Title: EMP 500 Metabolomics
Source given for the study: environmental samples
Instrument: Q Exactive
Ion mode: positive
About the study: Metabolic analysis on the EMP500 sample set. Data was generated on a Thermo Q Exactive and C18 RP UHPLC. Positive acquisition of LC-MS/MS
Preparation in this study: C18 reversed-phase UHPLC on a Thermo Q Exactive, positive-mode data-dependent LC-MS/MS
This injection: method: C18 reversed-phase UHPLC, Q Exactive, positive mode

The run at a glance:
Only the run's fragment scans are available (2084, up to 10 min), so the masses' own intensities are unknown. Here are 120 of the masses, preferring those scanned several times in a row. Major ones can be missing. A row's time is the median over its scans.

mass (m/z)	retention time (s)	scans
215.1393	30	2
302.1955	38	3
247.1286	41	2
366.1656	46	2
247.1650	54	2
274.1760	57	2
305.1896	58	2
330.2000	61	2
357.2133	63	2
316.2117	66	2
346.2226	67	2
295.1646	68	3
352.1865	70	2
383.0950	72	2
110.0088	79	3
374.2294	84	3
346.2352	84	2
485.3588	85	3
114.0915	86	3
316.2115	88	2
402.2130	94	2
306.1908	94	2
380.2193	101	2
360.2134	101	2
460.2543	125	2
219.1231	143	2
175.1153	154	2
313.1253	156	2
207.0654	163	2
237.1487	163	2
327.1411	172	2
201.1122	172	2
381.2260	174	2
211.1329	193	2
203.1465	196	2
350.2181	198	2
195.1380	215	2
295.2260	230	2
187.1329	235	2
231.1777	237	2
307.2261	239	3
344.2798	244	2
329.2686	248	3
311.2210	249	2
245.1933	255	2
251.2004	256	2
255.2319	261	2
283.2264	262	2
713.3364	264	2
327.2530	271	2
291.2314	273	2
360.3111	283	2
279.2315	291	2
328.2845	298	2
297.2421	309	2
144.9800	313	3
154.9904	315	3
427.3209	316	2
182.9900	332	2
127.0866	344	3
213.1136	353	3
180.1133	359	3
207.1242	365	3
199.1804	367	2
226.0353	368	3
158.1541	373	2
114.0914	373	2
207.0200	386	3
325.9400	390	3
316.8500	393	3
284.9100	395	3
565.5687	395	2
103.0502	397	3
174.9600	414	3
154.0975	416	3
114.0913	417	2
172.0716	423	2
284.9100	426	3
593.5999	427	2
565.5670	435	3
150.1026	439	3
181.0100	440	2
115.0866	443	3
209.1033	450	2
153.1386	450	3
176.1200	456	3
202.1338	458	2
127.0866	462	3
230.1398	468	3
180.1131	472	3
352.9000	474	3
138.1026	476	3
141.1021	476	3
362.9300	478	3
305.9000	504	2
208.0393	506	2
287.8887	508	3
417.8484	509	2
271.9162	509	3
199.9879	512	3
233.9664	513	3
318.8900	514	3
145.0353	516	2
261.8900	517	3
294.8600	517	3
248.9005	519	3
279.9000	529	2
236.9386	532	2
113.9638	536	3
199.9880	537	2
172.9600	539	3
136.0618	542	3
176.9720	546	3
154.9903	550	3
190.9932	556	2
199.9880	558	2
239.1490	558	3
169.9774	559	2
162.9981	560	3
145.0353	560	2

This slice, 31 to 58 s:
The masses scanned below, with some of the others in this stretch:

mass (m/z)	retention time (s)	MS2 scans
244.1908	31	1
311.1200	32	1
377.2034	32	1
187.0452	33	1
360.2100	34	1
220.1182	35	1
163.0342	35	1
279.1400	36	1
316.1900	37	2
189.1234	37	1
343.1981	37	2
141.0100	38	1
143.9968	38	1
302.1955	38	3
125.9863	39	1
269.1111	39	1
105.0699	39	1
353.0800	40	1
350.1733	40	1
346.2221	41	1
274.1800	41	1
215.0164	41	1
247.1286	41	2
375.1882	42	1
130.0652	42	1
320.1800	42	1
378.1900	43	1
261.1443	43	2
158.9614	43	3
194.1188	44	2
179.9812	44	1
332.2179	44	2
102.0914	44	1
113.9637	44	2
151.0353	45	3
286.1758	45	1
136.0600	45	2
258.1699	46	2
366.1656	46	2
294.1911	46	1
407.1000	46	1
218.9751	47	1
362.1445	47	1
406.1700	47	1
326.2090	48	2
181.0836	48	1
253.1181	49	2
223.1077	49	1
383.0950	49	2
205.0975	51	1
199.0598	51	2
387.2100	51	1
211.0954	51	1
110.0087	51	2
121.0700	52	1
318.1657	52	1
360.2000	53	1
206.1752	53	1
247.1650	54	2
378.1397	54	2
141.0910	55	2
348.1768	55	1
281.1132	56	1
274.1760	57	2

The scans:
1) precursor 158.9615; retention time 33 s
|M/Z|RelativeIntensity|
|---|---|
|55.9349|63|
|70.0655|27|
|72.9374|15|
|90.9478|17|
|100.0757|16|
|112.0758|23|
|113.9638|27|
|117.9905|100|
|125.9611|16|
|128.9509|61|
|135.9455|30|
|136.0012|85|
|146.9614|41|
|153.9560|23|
Likely salt cluster ion.

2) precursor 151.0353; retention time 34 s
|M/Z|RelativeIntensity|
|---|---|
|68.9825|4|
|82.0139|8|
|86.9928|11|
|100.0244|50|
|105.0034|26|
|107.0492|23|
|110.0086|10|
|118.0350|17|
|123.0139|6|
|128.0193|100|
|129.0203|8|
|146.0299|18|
Reads as magnesium adduct ion (MgC5H7N2O2+).

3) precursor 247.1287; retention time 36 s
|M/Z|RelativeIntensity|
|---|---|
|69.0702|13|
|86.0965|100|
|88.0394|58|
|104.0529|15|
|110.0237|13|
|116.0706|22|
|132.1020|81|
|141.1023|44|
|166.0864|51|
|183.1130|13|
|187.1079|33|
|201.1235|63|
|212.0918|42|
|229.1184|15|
[M+H]+ of aspartylleucine (C10H18N2O5); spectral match. CC(C)CC(NC(=O)C(N)CC(=O)O)C(=O)O A positional isomer or stereoisomer could give the same spectrum.
Fragment ions:
- 69.0702 C5H9+
- 86.0965 C5H12N+
- 88.0394 C3H6NO2+
- 110.0237 C5H4NO2+
- 116.0706 C5H10NO2+
- 132.1020 C6H14NO2+
- 141.1023 C7H13N2O+
- 166.0864 C9H12NO2+
- 183.1130 C9H15N2O2+ loss of CH2O2 + H2O
- 187.1079 C8H15N2O3+ loss of C2H4O2
- 201.1235 C9H17N2O3+ loss of CH2O2
- 212.0918 C10H14NO4+ loss of H2O + NH3
- 229.1184 C10H17N2O4+ loss of H2O

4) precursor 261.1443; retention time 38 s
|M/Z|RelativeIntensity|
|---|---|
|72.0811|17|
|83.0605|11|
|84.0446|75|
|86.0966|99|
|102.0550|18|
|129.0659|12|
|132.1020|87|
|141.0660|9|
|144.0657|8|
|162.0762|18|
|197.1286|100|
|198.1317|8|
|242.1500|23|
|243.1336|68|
C11H21N2O5+; most likely C11H20N2O5 as [M+H]+. No structure assigned.
Fragment ions:
- 72.0811 C4H10N+
- 83.0605 C4H7N2+
- 84.0446 C4H6NO+
- 86.0966 C5H12N+
- 102.0550 C4H8NO2+
- 129.0659 C5H9N2O2+
- 132.1020 C6H14NO2+
- 141.0660 C6H9N2O2+
- 144.0657 C6H10NO3+
- 162.0762 C6H12NO4+ loss of C5H9NO
- 197.1286 C10H17N2O2+ loss of CH2O2 + H2O
- 243.1336 C11H19N2O4+ loss of H2O
Possible structures for C11H20N2O5 [M+H]+ (probability):
- glutamylisoleucine, CCC(C)C(NC(=O)C(N)CCC(=O)O)C(=O)O 0.43
- Glu-Leu, CC(C)CC(NC(=O)C(N)CCC(=O)O)C(=O)O 0.03
- gamma-Glu-Ile, CCC(C)C(NC(=O)CCC(N)C(=O)O)C(=O)O 0.03
- other 0.51

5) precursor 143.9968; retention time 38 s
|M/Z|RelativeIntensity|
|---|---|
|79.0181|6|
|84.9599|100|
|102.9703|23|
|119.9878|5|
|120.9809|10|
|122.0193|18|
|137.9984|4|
Likely inorganic or metal-containing ion.

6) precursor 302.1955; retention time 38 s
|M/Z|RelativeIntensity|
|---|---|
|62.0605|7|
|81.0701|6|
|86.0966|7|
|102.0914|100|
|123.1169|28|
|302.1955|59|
[M+H]+ of C15H27NO5; best candidate, uncertain: CC1(C)CC(OC(=O)CCC(=O)O)CC(C)(C)N1CCO.
Fragment ions:
- 62.0605 C2H8NO+
- 81.0701 C6H9+
- 86.0966 C5H12N+
- 102.0914 C5H12NO+
- 123.1169 C9H15+
- 302.1955 precursor
Possible structures for C15H27NO5 [M+H]+ (probability):
- CC1(C)CC(OC(=O)CCC(=O)O)CC(C)(C)N1CCO 0.64
- CC1(C)CC(O)CC(C)(C)N1CCOC(=O)CCC(=O)O 0.05
- CCON1C(C)(C)CC(OC(=O)CCC(=O)O)CC1(C)C 0.04
- CC(O)N1C(C)(C)CC(OC(=O)CCC(=O)O)CC1(C)C 0.03
- other 0.24

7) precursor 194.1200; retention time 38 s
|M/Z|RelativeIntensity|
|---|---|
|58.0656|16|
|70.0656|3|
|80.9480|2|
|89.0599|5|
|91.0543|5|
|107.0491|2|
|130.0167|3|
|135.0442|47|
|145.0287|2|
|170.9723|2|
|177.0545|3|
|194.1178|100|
C11H16NO2+; most likely C11H15NO2 as [M+H]+. No structure assigned.
Fragment ions:
- 58.0656 C3H8N+
- 70.0656 C4H8N+
- 91.0543 C7H7+
- 107.0491 C7H7O+ loss of C4H9NO
- 135.0442 C8H7O2+ loss of C3H9N
- 194.1178 precursor
Possible structures for C11H15NO2 [M+H]+ (probability):
- Butyl 4-aminobenzoate, CCCCOC(=O)c1ccc(N)cc1 0.20
- pentyl pyridine-4-carboxylate, CCCCCOC(=O)c1ccncc1 0.04
- other 0.76

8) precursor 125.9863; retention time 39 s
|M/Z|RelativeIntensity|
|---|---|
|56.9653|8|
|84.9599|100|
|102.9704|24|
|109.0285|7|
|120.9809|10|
Reads as calcium adduct ion (CaC3H4NO2+).

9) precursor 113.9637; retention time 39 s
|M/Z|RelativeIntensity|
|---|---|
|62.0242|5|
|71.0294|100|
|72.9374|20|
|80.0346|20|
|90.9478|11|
Reads as iron adduct ion (FeC2H4NO+). A better scan would help confirm this.

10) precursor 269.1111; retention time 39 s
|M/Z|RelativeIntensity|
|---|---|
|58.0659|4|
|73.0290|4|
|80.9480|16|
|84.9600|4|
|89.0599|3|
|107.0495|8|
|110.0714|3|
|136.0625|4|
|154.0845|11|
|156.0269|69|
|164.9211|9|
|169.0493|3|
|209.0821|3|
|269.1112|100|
Elutes with scan 3, and the two masses fit one molecule, C10H18N2O5, as [M+H]+ there and [M+Na]+ here. So this ion is probably C10H18N2NaO5+.
Fragment ions:
- 58.0659 C3H8N+
- 73.0290 C3H5O2+
- 89.0599 C4H9O2+
- 107.0495 C7H7O+
- 154.0845 C6H13NNaO2+
- 156.0269 C4H7NNaO4+
- 169.0493 C8H9O4+
- 269.1112 precursor

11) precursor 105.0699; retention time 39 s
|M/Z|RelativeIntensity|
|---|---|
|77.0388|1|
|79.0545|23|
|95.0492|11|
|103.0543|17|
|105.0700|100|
The ion is C8H9+.

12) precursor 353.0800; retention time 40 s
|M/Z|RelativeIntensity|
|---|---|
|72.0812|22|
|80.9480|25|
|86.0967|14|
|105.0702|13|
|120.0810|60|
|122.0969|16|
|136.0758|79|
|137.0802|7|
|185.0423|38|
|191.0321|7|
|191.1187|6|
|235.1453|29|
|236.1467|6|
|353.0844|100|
Small ions: 122.0969 C8H12N+, 120.0810 C8H10N+, 105.0702 C8H9+, 86.0967 C5H12N+, 72.0812 C4H10N+. No formula scored well. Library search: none.

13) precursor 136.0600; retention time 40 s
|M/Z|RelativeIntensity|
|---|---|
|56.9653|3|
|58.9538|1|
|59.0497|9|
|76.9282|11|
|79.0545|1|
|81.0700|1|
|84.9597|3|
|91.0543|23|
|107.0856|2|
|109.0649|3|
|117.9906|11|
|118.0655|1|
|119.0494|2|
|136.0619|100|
The ion is C4H10NO4+. May be an in-source fragment.

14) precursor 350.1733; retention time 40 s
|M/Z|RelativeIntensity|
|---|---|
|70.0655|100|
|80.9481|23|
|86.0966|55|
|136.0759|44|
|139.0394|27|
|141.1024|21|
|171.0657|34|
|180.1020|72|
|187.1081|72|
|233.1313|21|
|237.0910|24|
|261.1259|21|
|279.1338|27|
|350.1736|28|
Small ions: 86.0966 C5H12N+, 70.0655 C4H8N+. No formula scored well. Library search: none.

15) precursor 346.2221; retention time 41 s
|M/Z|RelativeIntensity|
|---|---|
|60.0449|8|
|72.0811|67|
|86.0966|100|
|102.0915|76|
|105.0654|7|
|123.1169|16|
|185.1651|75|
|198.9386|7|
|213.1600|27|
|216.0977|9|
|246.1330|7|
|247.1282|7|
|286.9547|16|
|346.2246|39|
C17H32NO6+; most likely C17H31NO6 as [M+H]+. No structure assigned. A better scan would help confirm this.
Fragment ions:
- 60.0449 C2H6NO+
- 72.0811 C4H10N+
- 86.0966 C5H12N+
- 102.0915 C5H12NO+
- 123.1169 C9H15+
- 246.1330 C11H20NO5+
- 346.2246 precursor
Possible structures for C17H31NO6 [M+H]+ (probability):
- COC(=O)CC(OCCN1C(C)(C)CC(O)CC1(C)C)C(=O)OC 0.09
- CC1(C)CC(O)CC(C)(C)N1CCOC(=O)CCC(=O)OCCO (in silico) 0.06
- CC1(C)CC(O)CC(C)(C)N1CCOCCOC(=O)CCC(=O)O (in silico) 0.03
- other 0.82

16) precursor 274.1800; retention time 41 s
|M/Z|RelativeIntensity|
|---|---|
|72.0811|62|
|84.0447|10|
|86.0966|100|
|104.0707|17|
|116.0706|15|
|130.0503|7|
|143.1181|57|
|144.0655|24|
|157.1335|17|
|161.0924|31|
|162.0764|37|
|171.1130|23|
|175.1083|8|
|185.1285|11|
Ion formula probably C17H24NO2+. A better scan would help confirm this. Much of the strong signal is not assigned to this ion.

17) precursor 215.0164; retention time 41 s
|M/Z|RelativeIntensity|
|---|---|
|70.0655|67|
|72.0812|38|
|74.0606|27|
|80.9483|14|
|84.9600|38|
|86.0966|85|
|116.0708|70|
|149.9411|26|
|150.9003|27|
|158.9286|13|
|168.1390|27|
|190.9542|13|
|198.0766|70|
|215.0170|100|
No formula scored well. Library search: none.

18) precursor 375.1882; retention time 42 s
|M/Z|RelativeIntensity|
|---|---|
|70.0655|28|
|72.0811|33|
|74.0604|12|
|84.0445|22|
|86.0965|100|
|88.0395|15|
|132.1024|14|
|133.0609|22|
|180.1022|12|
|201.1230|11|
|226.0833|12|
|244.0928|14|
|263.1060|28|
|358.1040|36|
[M+H]+ of C15H26N4O7; a weak lead is Asn-Glu-Ile, CCC(C)C(NC(=O)C(CCC(=O)O)NC(=O)C(N)CC(N)=O)C(=O)O or something close to it. A better scan would help confirm this.
Fragment ions:
- 70.0655 C4H8N+
- 72.0811 C4H10N+
- 74.0604 C3H8NO+
- 84.0445 C4H6NO+
- 86.0965 C5H12N+
- 88.0395 C3H6NO2+
- 132.1024 C6H14NO2+
- 133.0609 C4H9N2O3+
- 180.1022 C10H14NO2+
- 201.1230 C9H17N2O3+
- 226.0833 C9H12N3O4+
- 244.0928 C9H14N3O5+

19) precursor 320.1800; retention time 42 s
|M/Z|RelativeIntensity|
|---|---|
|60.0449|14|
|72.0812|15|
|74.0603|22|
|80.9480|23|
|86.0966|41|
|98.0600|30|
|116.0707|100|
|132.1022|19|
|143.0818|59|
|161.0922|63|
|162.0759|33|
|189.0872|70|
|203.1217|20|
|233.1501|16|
C13H26N3O6+; most likely C13H25N3O6 as [M+H]+. No structure assigned. Likely class: Carboxylic acids and derivatives.
Fragment ions:
- 60.0449 C2H6NO+
- 72.0812 C4H10N+
- 74.0603 C3H8NO+
- 86.0966 C5H12N+
- 98.0600 C5H8NO+
- 116.0707 C5H10NO2+
- 132.1022 C6H14NO2+
- 143.0818 C6H11N2O2+
- 161.0922 C6H13N2O3+
- 162.0759 C6H12NO4+
- 189.0872 C7H13N2O4+
- 233.1501 C10H21N2O4+ loss of C3H5NO2
Possible structures for C13H25N3O6 [M+H]+ (probability):
- Ser-Thr-Ile, CCC(C)C(NC(=O)C(NC(=O)C(N)CO)C(C)O)C(=O)O 0.10
- Ser-Thr-Leu, CC(C)CC(NC(=O)C(NC(=O)C(N)CO)C(C)O)C(=O)O 0.10
- other 0.80

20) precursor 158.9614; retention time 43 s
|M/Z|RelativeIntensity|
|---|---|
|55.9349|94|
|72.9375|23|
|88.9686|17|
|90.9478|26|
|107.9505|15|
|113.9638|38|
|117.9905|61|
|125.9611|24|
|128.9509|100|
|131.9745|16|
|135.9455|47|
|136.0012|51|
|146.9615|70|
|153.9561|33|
Likely salt cluster ion.

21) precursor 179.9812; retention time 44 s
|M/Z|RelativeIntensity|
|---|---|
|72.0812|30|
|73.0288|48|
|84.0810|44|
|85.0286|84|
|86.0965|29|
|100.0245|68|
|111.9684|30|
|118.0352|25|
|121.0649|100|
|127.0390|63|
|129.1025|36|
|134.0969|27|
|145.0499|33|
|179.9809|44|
Precursor loses SO3 to 100.0245. No formula scored well. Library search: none.

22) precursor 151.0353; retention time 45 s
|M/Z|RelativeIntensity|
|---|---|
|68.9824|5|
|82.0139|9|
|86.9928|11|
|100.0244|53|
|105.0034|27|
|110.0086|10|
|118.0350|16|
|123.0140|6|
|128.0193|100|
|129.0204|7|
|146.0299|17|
Reads as magnesium adduct ion (MgC5H7N2O2+).

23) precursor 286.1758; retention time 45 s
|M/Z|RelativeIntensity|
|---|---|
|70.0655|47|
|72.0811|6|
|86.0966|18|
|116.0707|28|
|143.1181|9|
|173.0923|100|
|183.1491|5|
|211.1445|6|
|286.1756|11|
[M+H]+ of C13H23N3O4; a weak lead is Ile-Pro-Gly, CCC(C)C(N)C(=O)N1CCCC1C(=O)NCC(=O)O or something close to it. Likely class: Carboxylic acids and derivatives.
Fragment ions:
- 70.0655 C4H8N+
- 72.0811 C4H10N+
- 86.0966 C5H12N+
- 116.0707 C5H10NO2+
- 143.1181 C7H15N2O+
- 173.0923 C7H13N2O3+
- 183.1491 C10H19N2O+
- 211.1445 C11H19N2O2+ loss of C2H5NO2
- 286.1756 precursor

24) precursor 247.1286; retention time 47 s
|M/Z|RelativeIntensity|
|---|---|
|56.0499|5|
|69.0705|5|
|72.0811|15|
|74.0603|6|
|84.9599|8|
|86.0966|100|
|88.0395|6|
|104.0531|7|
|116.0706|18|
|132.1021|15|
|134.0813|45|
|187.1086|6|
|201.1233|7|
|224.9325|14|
Level 3: related to the [M+H]+ ion of gamma-Glutamyl-2-aminobutyric acid, CCC(NC(=O)CCC(N)C(=O)O)C(=O)O, with +CH2 (+14.0157 Da). Formula C10H18N2O5, [M+H]+. The scaffold is a hypothesis.
Fragment ions:
- 69.0705 C5H9+
- 72.0811 C4H10N+
- 74.0603 C3H8NO+
- 86.0966 C5H12N+
- 88.0395 C3H6NO2+
- 116.0706 C5H10NO2+
- 132.1021 C6H14NO2+
- 134.0813 C5H12NO3+
- 187.1086 C8H15N2O3+ loss of C2H4O2
- 201.1233 C9H17N2O3+ loss of CH2O2

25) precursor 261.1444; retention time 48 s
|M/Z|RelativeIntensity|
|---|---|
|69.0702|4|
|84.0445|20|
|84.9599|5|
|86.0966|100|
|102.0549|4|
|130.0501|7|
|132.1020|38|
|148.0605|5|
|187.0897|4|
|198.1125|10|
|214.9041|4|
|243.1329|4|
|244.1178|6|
Formula C11H20N2O5, ion [M+H]+. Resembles gamma-Glutamylleucine (CC(C)CC(NC(=O)CCC(N)C(=O)O)C(=O)O) but not peak for peak; possibly an isomer. (Organic acids and derivatives / Carboxylic acids and derivatives).
Fragment ions:
- 84.0445 C4H6NO+
- 86.0966 C5H12N+
- 102.0549 C4H8NO2+
- 130.0501 C5H8NO3+
- 132.1020 C6H14NO2+
- 198.1125 C10H16NO3+ loss of CH5NO2
- 243.1329 C11H19N2O4+ loss of H2O
- 244.1178 C11H18NO5+ loss of NH3

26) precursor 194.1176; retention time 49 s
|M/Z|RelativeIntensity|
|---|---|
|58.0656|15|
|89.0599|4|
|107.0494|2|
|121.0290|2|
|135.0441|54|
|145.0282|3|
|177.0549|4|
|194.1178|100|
C11H16NO2+; most likely C11H16NO2 as [M]+. No structure assigned.
Fragment ions:
- 58.0656 C3H8N+
- 107.0494 C7H7O+ loss of C4H9NO
- 121.0290 C7H5O2+ loss of C4H11N
- 135.0441 C8H7O2+ loss of C3H9N
- 194.1178 precursor
Possible structures for C11H16NO2 [M]+ (probability):
- (4-carboxyphenyl)methyl-trimethylazanium, C[N+](C)(C)Cc1ccc(C(=O)O)cc1 0.57
- (3-carboxyphenyl)methyl-trimethylazanium, C[N+](C)(C)Cc1cccc(C(=O)O)c1 0.06
- other 0.37

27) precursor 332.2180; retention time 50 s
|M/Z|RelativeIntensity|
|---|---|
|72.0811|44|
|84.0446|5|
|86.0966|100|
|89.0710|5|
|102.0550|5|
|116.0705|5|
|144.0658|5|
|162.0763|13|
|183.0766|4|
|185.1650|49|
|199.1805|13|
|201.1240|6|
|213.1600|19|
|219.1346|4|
C15H30N3O5+; most likely C15H29N3O5 as [M+H]+. No structure assigned.
Fragment ions:
- 72.0811 C4H10N+
- 84.0446 C4H6NO+
- 86.0966 C5H12N+
- 89.0710 C3H9N2O+
- 102.0550 C4H8NO2+
- 116.0705 C5H10NO2+
- 144.0658 C6H10NO3+
- 162.0763 C6H12NO4+
- 185.1650 C10H21N2O+
- 199.1805 C11H23N2O+
- 201.1240 C9H17N2O3+
- 213.1600 C11H21N2O2+
- 219.1346 C9H19N2O4+
Possible structures for C15H29N3O5 [M+H]+ (probability):
- Leu-Val-Thr, CC(C)CC(N)C(=O)NC(C(=O)NC(C(=O)O)C(C)O)C(C)C 0.09
- Ile-Val-Thr, CCC(C)C(N)C(=O)NC(C(=O)NC(C(=O)O)C(C)O)C(C)C 0.03
- other 0.88

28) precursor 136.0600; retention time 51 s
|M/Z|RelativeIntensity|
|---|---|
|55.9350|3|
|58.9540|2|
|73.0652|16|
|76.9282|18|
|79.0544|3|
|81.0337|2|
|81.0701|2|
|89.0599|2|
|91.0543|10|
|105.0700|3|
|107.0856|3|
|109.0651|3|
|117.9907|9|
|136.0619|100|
Ion formula probably C4H10NO4+. May be an in-source fragment.

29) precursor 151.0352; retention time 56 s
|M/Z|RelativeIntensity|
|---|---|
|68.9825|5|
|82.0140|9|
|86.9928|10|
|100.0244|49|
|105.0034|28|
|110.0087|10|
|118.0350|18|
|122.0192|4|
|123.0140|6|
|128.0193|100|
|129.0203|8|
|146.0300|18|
Reads as magnesium adduct ion (MgC5H7N2O2+).

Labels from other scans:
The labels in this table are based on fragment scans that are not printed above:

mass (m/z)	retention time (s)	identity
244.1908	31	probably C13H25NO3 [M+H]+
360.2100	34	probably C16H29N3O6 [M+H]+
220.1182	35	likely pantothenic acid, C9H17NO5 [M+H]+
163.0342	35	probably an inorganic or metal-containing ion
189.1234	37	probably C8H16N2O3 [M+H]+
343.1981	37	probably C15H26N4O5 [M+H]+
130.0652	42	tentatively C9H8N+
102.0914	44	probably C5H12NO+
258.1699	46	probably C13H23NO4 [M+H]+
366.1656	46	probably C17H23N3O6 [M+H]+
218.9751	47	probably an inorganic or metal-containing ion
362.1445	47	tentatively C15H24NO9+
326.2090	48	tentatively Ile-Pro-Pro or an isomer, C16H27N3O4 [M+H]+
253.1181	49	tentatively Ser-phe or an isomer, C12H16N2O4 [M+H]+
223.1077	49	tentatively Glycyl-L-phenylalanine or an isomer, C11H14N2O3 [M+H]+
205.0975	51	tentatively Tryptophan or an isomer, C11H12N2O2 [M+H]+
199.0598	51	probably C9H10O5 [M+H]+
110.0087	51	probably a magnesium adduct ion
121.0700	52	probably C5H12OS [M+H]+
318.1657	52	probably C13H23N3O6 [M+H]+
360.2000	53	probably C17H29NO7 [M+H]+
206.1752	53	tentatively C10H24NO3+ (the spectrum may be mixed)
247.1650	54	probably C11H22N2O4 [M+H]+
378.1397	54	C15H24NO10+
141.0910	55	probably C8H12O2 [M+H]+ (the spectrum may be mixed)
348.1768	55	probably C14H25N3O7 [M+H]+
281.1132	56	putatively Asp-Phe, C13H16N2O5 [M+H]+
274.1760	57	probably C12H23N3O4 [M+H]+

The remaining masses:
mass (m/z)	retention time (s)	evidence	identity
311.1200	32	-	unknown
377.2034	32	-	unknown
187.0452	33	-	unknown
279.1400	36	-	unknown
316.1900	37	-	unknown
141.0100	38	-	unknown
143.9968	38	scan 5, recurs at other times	probably an inorganic or metal-containing ion (perhaps background, or a peak's tail)
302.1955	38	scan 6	tentatively CC1(C)CC(OC(=O)CCC(=O)O)CC(C)(C)N1CCO, C15H27NO5 [M+H]+, usually a lab contaminant
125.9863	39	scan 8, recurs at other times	probably a calcium adduct ion (perhaps background, or a peak's tail)
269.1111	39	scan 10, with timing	probably [M+Na]+ of the molecule that gives 247.1286 (putatively aspartylleucine or an isomer)
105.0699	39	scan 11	probably C8H9+
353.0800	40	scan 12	unknown
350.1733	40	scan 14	unknown
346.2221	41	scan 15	probably C17H31NO6 [M+H]+
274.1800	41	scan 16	tentatively C17H24NO2+ (the spectrum may be mixed)
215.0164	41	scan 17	unknown
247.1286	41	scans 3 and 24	putatively aspartylleucine or an isomer, C10H18N2O5 [M+H]+
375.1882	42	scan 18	tentatively Asn-Glu-Ile or an isomer, C15H26N4O7 [M+H]+
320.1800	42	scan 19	probably C13H25N3O6 [M+H]+
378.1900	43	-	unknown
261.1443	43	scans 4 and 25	tentatively gamma-Glutamylleucine or an isomer, C11H20N2O5 [M+H]+
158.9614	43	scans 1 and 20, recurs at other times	probably a salt cluster ion (perhaps background, or a peak's tail)
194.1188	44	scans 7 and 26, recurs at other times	probably C11H15NO2 [M+H]+ (perhaps background, or a peak's tail)
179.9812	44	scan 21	unknown
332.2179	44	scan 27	probably C15H29N3O5 [M+H]+
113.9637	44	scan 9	probably an iron adduct ion
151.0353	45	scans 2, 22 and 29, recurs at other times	probably a magnesium adduct ion (perhaps background, or a peak's tail)
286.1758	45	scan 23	tentatively Ile-Pro-Gly or an isomer, C13H23N3O4 [M+H]+
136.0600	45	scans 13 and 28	probably C4H10NO4+
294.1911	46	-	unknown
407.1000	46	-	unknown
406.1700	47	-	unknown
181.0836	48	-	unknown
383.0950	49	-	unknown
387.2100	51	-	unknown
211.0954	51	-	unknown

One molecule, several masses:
- At 41 s, 2 masses probably come from one molecule, putatively aspartylleucine or an isomer (C10H18N2O5): 247.1286 [M+H]+ and 269.1111 [M+Na]+.